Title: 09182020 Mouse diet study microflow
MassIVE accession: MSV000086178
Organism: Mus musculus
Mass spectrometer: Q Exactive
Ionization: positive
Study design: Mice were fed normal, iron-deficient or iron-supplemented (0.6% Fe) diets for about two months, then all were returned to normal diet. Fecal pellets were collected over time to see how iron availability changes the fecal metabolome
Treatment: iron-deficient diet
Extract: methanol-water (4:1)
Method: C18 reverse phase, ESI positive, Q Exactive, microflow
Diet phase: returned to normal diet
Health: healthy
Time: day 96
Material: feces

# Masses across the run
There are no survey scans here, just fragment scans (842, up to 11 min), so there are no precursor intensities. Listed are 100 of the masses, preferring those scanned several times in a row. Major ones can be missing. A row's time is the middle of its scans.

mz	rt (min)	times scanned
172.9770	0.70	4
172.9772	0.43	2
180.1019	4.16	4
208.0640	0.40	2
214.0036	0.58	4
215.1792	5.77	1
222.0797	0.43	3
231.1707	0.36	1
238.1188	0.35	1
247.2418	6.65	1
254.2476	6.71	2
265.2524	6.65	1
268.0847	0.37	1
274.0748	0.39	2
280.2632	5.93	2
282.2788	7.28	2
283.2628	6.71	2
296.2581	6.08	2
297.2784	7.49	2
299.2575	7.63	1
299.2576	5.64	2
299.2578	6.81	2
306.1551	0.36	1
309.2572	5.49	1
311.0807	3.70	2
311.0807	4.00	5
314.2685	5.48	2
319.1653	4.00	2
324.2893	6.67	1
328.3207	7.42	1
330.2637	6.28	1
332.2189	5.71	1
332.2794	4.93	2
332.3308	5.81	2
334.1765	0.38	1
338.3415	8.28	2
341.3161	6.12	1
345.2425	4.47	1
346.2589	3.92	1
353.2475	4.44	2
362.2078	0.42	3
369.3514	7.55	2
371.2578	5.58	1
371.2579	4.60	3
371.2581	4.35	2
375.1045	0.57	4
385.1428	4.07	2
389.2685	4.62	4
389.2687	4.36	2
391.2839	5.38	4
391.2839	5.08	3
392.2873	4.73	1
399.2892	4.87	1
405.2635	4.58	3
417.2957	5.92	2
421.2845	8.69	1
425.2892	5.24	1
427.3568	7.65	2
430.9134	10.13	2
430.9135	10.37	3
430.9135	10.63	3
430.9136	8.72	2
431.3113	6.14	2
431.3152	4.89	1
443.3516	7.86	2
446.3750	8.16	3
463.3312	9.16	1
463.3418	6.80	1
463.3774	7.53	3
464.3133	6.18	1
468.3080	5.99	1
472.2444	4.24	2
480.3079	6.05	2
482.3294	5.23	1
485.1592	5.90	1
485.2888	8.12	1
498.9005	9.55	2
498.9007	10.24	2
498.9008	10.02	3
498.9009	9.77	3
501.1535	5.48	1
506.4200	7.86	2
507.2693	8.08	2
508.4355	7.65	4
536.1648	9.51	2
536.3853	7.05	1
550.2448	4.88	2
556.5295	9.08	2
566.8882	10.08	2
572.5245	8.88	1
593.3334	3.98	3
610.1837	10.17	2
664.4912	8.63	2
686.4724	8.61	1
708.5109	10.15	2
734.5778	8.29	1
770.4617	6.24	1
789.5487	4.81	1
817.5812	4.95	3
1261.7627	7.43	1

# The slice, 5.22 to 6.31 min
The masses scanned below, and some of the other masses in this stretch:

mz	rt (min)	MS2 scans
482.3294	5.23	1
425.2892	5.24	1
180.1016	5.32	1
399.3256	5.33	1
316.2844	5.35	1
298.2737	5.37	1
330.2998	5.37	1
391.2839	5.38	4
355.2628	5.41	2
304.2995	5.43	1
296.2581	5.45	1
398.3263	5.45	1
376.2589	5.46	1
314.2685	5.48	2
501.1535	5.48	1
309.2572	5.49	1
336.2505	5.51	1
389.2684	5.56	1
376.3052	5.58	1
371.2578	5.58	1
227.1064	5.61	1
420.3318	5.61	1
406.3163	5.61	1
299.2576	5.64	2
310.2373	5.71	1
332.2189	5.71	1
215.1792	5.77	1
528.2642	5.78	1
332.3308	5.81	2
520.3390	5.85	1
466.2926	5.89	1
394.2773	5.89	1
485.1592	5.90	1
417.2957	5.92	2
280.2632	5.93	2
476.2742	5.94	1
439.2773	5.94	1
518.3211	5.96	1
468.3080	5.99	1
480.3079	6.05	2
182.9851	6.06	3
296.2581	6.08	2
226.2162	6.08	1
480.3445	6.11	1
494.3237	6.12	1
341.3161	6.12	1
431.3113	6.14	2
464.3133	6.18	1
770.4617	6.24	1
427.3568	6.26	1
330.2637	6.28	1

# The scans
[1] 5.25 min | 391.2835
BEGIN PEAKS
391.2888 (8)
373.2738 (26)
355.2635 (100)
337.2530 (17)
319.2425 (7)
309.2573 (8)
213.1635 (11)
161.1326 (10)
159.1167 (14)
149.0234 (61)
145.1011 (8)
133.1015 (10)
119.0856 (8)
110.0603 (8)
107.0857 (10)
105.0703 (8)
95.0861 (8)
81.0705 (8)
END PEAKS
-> [M+H]+ of C24H38O4; probably 12-Ketolithocholic acid, CC(CCC(=O)O)C1CCC2C3CCC4CC(O)CCC4(C)C3CC(=O)C12C or a near isomer. Class: Steroids and steroid derivatives.
Fragment ions:
81.0705 C6H9+
95.0861 C7H11+
105.0703 C8H9+
107.0857 C8H11+
119.0856 C9H11+
133.1015 C10H13+
145.1011 C11H13+
149.0234 C8H5O3+
159.1167 C12H15+
161.1326 C12H17+
213.1635 C16H21+
319.2425 C24H31+
337.2530 C24H33O+ loss of 3 H2O
355.2635 C24H35O2+ loss of 2 H2O
373.2738 C24H37O3+ loss of H2O
391.2888 C24H39O4+ (precursor)
Chance of each structure for C24H38O4 [M+H]+:
12-Ketolithocholic acid, CC(CCC(=O)O)C1CCC2C3CCC4CC(O)CCC4(C)C3CC(=O)C12C (28%)
3beta-Hydroxy-11-oxo-5beta-cholan-24-oic Acid, CC(CCC(=O)O)C1CCC2C3CCC4CC(O)CCC4(C)C3C(=O)CC12C (12%)
3alpha,7beta-Dihydroxy-5beta-chol-22-en-24-oic Acid, CC(C=CC(=O)O)C1CCC2C3C(O)CC4CC(O)CCC4(C)C3CCC12C (6%)
7beta-Hydroxy-12-oxo-5beta-cholan-24-oic Acid, CC(CCC(=O)O)C1CCC2C3C(O)CC4CCCCC4(C)C3CC(=O)C12C (5%)
something else (49%)

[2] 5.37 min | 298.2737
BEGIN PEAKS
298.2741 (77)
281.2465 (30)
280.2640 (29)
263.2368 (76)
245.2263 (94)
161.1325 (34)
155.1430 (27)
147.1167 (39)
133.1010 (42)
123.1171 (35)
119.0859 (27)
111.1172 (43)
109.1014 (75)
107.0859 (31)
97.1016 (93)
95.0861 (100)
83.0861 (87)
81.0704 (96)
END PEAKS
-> Composition C18H36NO2+; not identified further. Class: Fatty Acyls.
Fragment ions:
81.0704 C6H9+
83.0861 C6H11+
95.0861 C7H11+
97.1016 C7H13+
107.0859 C8H11+
109.1014 C8H13+
111.1172 C8H15+
119.0859 C9H11+
123.1171 C9H15+
133.1010 C10H13+
147.1167 C11H15+
155.1430 C10H19O+
161.1325 C12H17+
245.2263 C18H29+ loss of 2 H2O + NH3
263.2368 C18H31O+ loss of H2O + NH3
280.2640 C18H34NO+ loss of H2O
298.2741 C18H36NO2+ (precursor)

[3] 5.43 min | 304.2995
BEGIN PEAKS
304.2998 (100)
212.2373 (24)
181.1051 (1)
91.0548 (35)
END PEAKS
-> Composition C21H38N+; not identified further. Class: Benzene and substituted derivatives.
Fragment ions:
91.0548 C7H7+
212.2373 C14H30N+ loss of C7H8
304.2998 C21H38N+ (precursor)

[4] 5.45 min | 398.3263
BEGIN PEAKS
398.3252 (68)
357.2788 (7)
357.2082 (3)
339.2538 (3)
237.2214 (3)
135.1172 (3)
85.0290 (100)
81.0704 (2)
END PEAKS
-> Level 3: CAR 16:1 | C23H43NO4 | [M+H]+.
Fragment ions:
85.0290 C4H5O2+
398.3252 C23H44NO4+ (precursor)

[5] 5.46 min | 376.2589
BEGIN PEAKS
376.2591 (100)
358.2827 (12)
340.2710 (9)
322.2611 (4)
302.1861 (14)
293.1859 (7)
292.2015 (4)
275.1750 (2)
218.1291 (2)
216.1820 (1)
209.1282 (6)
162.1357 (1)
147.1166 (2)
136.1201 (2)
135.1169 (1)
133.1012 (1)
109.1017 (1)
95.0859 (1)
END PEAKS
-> [M+H]+ of C21H33N3O3; best candidate, uncertain: CC(C)(C)C(=O)Nc1cc(NC(=O)C(C)(C)C)cc(NC(=O)C(C)(C)C)c1.
Fragment ions:
95.0859 C7H11+
109.1017 C8H13+
133.1012 C10H13+
135.1169 C10H15+
147.1166 C11H15+
209.1282 C11H17N2O2+
218.1291 C12H16N3O+
275.1750 C16H23N2O2+
293.1859 C16H25N2O3+ loss of C5H9N
302.1861 C17H24N3O2+ loss of C4H10O
322.2611 C19H34N2O2+•
376.2591 C21H34N3O3+ (precursor)
Chance of each structure for C21H33N3O3 [M+H]+:
CC(C)(C)C(=O)Nc1cc(NC(=O)C(C)(C)C)cc(NC(=O)C(C)(C)C)c1 (55%)
something else (45%)

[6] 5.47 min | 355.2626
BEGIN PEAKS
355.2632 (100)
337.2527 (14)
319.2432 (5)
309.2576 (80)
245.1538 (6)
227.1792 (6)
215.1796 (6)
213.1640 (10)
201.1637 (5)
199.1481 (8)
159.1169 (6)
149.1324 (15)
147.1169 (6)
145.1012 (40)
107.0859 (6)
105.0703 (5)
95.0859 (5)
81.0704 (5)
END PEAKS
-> This mass peaks at the same time as that of scan 1, and the two masses fit one molecule, C24H38O4, as [M+H]+ there and [M+H-2H2O]+ here. So this ion is probably C24H35O2+.
Fragment ions:
81.0704 C6H9+
95.0859 C7H11+
105.0703 C8H9+
107.0859 C8H11+
145.1012 C11H13+
147.1169 C11H15+
149.1324 C11H17+
159.1169 C12H15+
199.1481 C15H19+
201.1637 C15H21+
213.1640 C16H21+
215.1796 C16H23+
227.1792 C17H23+
245.1538 C16H21O2+
309.2576 C23H33+ loss of CH2O2
319.2432 C24H31+ loss of 2 H2O
337.2527 C24H33O+ loss of H2O
355.2632 C24H35O2+ (precursor)

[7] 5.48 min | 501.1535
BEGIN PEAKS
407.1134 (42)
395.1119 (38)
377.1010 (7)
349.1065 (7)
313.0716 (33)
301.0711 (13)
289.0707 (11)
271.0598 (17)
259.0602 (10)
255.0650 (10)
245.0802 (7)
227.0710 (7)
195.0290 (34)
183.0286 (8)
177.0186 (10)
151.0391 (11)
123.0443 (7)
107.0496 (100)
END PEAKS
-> Likely formula C29H24O8 ([M+H]+, ion C29H25O8+). Class: Diarylheptanoids.
Fragment ions:
107.0496 C7H7O+
123.0443 C7H7O2+
151.0391 C8H7O3+
177.0186 C9H5O4+
183.0286 C8H7O5+
195.0290 C9H7O5+
227.0710 C14H11O3+
255.0650 C15H11O4+
259.0602 C14H11O5+
271.0598 C15H11O5+
289.0707 C15H13O6+
301.0711 C16H13O6+
313.0716 C17H13O6+
407.1134 C23H19O7+ loss of C6H6O
Chance of each structure for C29H24O8 [M+H]+:
gericudranin D, O=C1c2c(O)c(Cc3ccc(O)cc3)c(O)c(Cc3ccc(O)cc3)c2OC(c2ccc(O)cc2)C1O (14%)
something else (86%)

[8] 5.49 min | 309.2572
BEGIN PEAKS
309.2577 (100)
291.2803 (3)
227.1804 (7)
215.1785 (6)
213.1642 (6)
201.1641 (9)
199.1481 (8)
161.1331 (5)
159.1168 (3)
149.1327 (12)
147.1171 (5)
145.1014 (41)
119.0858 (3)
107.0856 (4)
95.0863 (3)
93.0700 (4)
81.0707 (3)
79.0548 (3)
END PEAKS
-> Composition C23H33+; not identified further. May be an in-source fragment.
Fragment ions:
79.0548 C6H7+
81.0707 C6H9+
93.0700 C7H9+
95.0863 C7H11+
107.0856 C8H11+
119.0858 C9H11+
145.1014 C11H13+
147.1171 C11H15+
149.1327 C11H17+
159.1168 C12H15+
161.1331 C12H17+
199.1481 C15H19+
201.1641 C15H21+
213.1642 C16H21+ loss of C7H12
227.1804 C17H23+ loss of C6H10
309.2577 C23H33+ (precursor)

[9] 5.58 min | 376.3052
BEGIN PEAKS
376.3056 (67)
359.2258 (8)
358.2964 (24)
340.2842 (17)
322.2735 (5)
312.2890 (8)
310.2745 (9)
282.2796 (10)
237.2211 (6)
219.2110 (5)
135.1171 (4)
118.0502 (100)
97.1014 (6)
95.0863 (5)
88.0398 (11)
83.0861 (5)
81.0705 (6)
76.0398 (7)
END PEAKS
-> Likely formula C20H41NO5 ([M+H]+, ion C20H42NO5+).
Fragment ions:
76.0398 C2H6NO2+
81.0705 C6H9+
83.0861 C6H11+
88.0398 C3H6NO2+
95.0863 C7H11+
97.1014 C7H13+
118.0502 C4H8NO3+
135.1171 C10H15+
282.2796 C18H36NO+ loss of C2H6O4
310.2745 C19H36NO2+
358.2964 C20H40NO4+ loss of H2O
376.3056 C20H42NO5+ (precursor)
Chance of each structure for C20H41NO5 [M+H]+:
CCCCCCCCCCCCCCC(O)C(O)C(CO)NCC(=O)O (in silico) (17%)
something else (83%)

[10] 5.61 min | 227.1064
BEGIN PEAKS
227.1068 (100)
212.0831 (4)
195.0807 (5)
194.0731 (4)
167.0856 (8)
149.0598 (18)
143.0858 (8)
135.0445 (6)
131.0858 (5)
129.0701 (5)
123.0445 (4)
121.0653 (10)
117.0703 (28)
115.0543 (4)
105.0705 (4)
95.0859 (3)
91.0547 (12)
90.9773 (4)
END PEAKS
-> Composition C15H15O2+; not identified further.
Fragment ions:
91.0547 C7H7+
95.0859 C7H11+
105.0705 C8H9+
115.0543 C9H7+
117.0703 C9H9+
121.0653 C8H9O+
123.0445 C7H7O2+
129.0701 C10H9+ loss of C5H6O2
131.0858 C10H11+ loss of C5H4O2
135.0445 C8H7O2+ loss of C7H8
143.0858 C11H11+ loss of C4H4O2
149.0598 C9H9O2+ loss of C6H6
167.0856 C13H11+ loss of C2H4O2
194.0731 C14H10O+•
195.0807 C14H11O+ loss of CH4O
212.0831 C14H12O2+•
227.1068 C15H15O2+ (precursor)

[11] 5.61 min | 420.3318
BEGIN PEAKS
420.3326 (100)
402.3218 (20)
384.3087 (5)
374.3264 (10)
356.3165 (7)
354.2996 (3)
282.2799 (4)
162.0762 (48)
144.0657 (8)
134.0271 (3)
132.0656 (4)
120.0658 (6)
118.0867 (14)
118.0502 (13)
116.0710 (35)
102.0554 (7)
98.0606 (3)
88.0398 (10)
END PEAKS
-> Likely formula C22H45NO6 ([M+H]+, ion C22H46NO6+).
Fragment ions:
88.0398 C3H6NO2+
98.0606 C5H8NO+
102.0554 C4H8NO2+
116.0710 C5H10NO2+
118.0502 C4H8NO3+
118.0867 C5H12NO2+
120.0658 C4H10NO3+
132.0656 C5H10NO3+
144.0657 C6H10NO3+
162.0762 C6H12NO4+
282.2799 C18H36NO+
356.3165 C21H42NO3+ loss of CH2O2 + H2O
374.3264 C21H44NO4+ loss of CH2O2
402.3218 C22H44NO5+ loss of H2O
420.3326 C22H46NO6+ (precursor)
Chance of each structure for C22H45NO6 [M+H]+:
CCCCCCCCCCCCCCC(O)C(O)C(CO)NC(C(=O)O)C(C)O (in silico) (18%)
something else (82%)

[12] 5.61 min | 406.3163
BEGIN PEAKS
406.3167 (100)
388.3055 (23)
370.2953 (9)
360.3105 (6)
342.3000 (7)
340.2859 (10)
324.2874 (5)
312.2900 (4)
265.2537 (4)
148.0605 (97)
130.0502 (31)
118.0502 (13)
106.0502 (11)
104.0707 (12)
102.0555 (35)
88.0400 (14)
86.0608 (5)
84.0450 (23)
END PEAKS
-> Likely formula C21H43NO6 ([M+H]+, ion C21H44NO6+).
Fragment ions:
84.0450 C4H6NO+
86.0608 C4H8NO+
88.0400 C3H6NO2+
102.0555 C4H8NO2+
104.0707 C4H10NO2+
106.0502 C3H8NO3+
118.0502 C4H8NO3+
130.0502 C5H8NO3+
148.0605 C5H10NO4+
265.2537 C18H33O+
312.2900 C19H38NO2+ loss of C2H6O4
340.2859 C20H38NO3+
342.3000 C20H40NO3+ loss of CH2O2 + H2O
360.3105 C20H42NO4+ loss of CH2O2
370.2953 C21H40NO4+ loss of 2 H2O
388.3055 C21H42NO5+ loss of H2O
406.3167 C21H44NO6+ (precursor)

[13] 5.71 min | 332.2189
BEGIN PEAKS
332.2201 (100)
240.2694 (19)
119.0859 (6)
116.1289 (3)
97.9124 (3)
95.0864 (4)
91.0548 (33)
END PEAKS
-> Composition C18H31NNaO3+; not identified further. This ion alone may not settle the call.
Fragment ions:
91.0548 C7H7+
95.0864 C7H11+
119.0859 C9H11+
332.2201 C18H31NNaO3+ (precursor)

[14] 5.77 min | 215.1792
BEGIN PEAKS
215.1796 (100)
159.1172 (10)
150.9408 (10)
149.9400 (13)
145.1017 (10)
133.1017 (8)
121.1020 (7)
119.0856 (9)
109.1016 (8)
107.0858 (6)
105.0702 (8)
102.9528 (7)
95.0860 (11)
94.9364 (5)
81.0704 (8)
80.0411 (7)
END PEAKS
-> Tentative composition C16H23+.
Fragment ions:
81.0704 C6H9+
95.0860 C7H11+
105.0702 C8H9+
107.0858 C8H11+
109.1016 C8H13+
119.0856 C9H11+ loss of C7H12
121.1020 C9H13+ loss of C7H10
133.1017 C10H13+ loss of C6H10
145.1017 C11H13+ loss of C5H10
159.1172 C12H15+ loss of C4H8
215.1796 C16H23+ (precursor)

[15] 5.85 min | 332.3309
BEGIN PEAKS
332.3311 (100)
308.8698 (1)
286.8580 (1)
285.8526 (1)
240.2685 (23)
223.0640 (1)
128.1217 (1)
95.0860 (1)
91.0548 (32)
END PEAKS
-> Composition C23H42N+; not identified further. Class: Benzene and substituted derivatives.
Fragment ions:
91.0548 C7H7+
240.2685 C16H34N+ loss of C7H8
332.3311 C23H42N+ (precursor)

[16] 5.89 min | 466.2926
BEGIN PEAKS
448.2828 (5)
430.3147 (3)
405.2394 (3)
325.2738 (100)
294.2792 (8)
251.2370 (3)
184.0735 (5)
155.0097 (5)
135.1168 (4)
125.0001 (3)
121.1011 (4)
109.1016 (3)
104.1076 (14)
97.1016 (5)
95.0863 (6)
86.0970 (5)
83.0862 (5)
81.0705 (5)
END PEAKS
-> Composition C22H45NO7P+; not identified further.
Fragment ions:
81.0705 C6H9+
83.0862 C6H11+
86.0970 C5H12N+
95.0863 C7H11+
97.1016 C7H13+
104.1076 C5H14NO+
135.1168 C10H15+
184.0735 C5H15NO4P+
294.2792 C19H36NO+
325.2738 C20H37O3+
448.2828 C22H43NO6P+ loss of H2O

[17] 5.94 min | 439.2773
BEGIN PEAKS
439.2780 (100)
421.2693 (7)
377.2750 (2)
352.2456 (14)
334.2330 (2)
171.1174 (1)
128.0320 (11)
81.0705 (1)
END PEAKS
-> Likely formula C21H40N2O6 ([M+Na]+, ion C21H40N2NaO6+). Class: Carboxylic acids and derivatives.
Fragment ions:
81.0705 C6H9+
128.0320 C3H7NNaO3+
171.1174 C13H15+
352.2456 C18H35NNaO4+ loss of C3H5NO2
421.2693 C21H38N2NaO5+ loss of H2O
439.2780 C21H40N2NaO6+ (precursor)
Chance of each structure for C21H40N2O6 [M+Na]+:
CCCCCCCCCCCCCC(O)CC(=O)NCC(=O)NC(CO)C(=O)O (in silico) (7%)
CC(C)CCCCCCCCCCC(O)CC(=O)NCC(=O)NC(CO)C(=O)O (in silico) (5%)
something else (88%)

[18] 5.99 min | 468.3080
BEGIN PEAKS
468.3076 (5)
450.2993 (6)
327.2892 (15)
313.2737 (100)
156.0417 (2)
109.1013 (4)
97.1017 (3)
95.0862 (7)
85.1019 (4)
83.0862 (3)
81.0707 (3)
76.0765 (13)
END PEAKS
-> Composition C22H47NO7P+; not identified further. Class: Glycerophospholipids.
Fragment ions:
76.0765 C3H10NO+
95.0862 C7H11+
313.2737 C19H37O3+
327.2892 C20H39O3+
450.2993 C22H45NO6P+ loss of H2O
468.3076 C22H47NO7P+ (precursor)

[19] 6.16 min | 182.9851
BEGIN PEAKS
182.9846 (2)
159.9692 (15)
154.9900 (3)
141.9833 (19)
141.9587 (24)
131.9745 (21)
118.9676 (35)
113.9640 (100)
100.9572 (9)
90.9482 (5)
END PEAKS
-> Likely inorganic or metal-containing ion.

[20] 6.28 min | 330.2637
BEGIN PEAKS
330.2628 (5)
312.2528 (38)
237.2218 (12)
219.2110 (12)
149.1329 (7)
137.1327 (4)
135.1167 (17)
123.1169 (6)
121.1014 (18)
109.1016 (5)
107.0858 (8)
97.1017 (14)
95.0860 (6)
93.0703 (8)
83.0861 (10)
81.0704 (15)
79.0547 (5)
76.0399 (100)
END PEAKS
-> [M+H]+ of C18H35NO4; a weak lead is 3-hydroxyhexadecanoyl glycine, CCCCCCCCCCCCCC(O)CC(=O)NCC(=O)O or something close to it. Class: Carboxylic acids and derivatives.
Fragment ions:
76.0399 C2H6NO2+
79.0547 C6H7+
81.0704 C6H9+
83.0861 C6H11+
93.0703 C7H9+
95.0860 C7H11+
97.1017 C7H13+
107.0858 C8H11+
109.1016 C8H13+
121.1014 C9H13+
123.1169 C9H15+
135.1167 C10H15+
137.1327 C10H17+
149.1329 C11H17+
219.2110 C16H27+
237.2218 C16H29O+ loss of C2H7NO3
330.2628 C18H36NO4+ (precursor)

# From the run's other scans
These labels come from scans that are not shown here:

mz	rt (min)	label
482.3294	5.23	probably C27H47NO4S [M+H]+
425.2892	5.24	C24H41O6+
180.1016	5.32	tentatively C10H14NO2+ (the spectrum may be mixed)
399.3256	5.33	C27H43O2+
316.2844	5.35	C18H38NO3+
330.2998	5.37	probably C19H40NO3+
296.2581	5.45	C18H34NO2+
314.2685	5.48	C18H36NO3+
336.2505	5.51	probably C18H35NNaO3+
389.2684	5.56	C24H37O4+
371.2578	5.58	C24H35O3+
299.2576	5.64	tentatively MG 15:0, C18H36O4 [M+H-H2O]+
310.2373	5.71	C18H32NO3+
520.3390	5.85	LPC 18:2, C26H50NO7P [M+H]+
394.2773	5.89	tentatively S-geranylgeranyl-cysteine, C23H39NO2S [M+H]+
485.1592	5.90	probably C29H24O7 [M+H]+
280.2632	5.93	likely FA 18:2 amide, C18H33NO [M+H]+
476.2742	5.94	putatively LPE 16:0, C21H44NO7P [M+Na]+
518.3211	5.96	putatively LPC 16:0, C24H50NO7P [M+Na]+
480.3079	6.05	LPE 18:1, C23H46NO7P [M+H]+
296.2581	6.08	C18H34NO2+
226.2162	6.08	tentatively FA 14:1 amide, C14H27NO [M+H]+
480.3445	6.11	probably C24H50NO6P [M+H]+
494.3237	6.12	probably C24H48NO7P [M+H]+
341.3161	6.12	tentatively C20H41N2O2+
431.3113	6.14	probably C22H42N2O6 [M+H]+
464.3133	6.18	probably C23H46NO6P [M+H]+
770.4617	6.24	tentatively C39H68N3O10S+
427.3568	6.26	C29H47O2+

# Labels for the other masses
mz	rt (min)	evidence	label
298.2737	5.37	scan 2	C18H36NO2+
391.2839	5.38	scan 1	likely 12-Ketolithocholic acid or an isomer, C24H38O4 [M+H]+
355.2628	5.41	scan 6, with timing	probably [M+H-2H2O]+ of the molecule that gives 391.2839 (likely 12-Ketolithocholic acid or an isomer)
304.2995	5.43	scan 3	C21H38N+
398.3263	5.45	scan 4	CAR 16:1, C23H43NO4 [M+H]+
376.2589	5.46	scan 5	tentatively CC(C)(C)C(=O)Nc1cc(NC(=O)C(C)(C)C)cc(NC(=O)C(C)(C)C)c1, C21H33N3O3 [M+H]+, usually a lab contaminant
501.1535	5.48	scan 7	probably C29H24O8 [M+H]+
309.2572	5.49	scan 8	probably C23H33+
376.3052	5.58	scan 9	probably C20H41NO5 [M+H]+
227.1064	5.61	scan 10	C15H15O2+
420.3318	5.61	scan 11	probably C22H45NO6 [M+H]+
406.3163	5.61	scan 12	probably C21H43NO6 [M+H]+
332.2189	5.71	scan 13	probably C18H31NNaO3+
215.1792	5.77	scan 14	tentatively C16H23+
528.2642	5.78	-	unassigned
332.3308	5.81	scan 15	C23H42N+
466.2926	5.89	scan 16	C22H45NO7P+
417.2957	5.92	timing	probably [M+H]+ of the molecule that gives 439.2773 (C21H40N2O6)
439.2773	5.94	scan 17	probably C21H40N2O6 [M+Na]+
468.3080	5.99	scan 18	C22H47NO7P+
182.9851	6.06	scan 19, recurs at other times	probably an inorganic or metal-containing ion (perhaps background, or a peak's tail)
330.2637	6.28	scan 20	tentatively 3-hydroxyhexadecanoyl glycine or an isomer, C18H35NO4 [M+H]+

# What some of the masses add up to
- At 5.38 min, 2 masses probably come from one molecule, likely 12-Ketolithocholic acid or an isomer (C24H38O4): 391.2839 [M+H]+ and 355.2628 [M+H-2H2O]+.
- At 5.94 min, 2 masses probably come from one molecule, C21H40N2O6: 439.2773 [M+Na]+ and 417.2957 [M+H]+.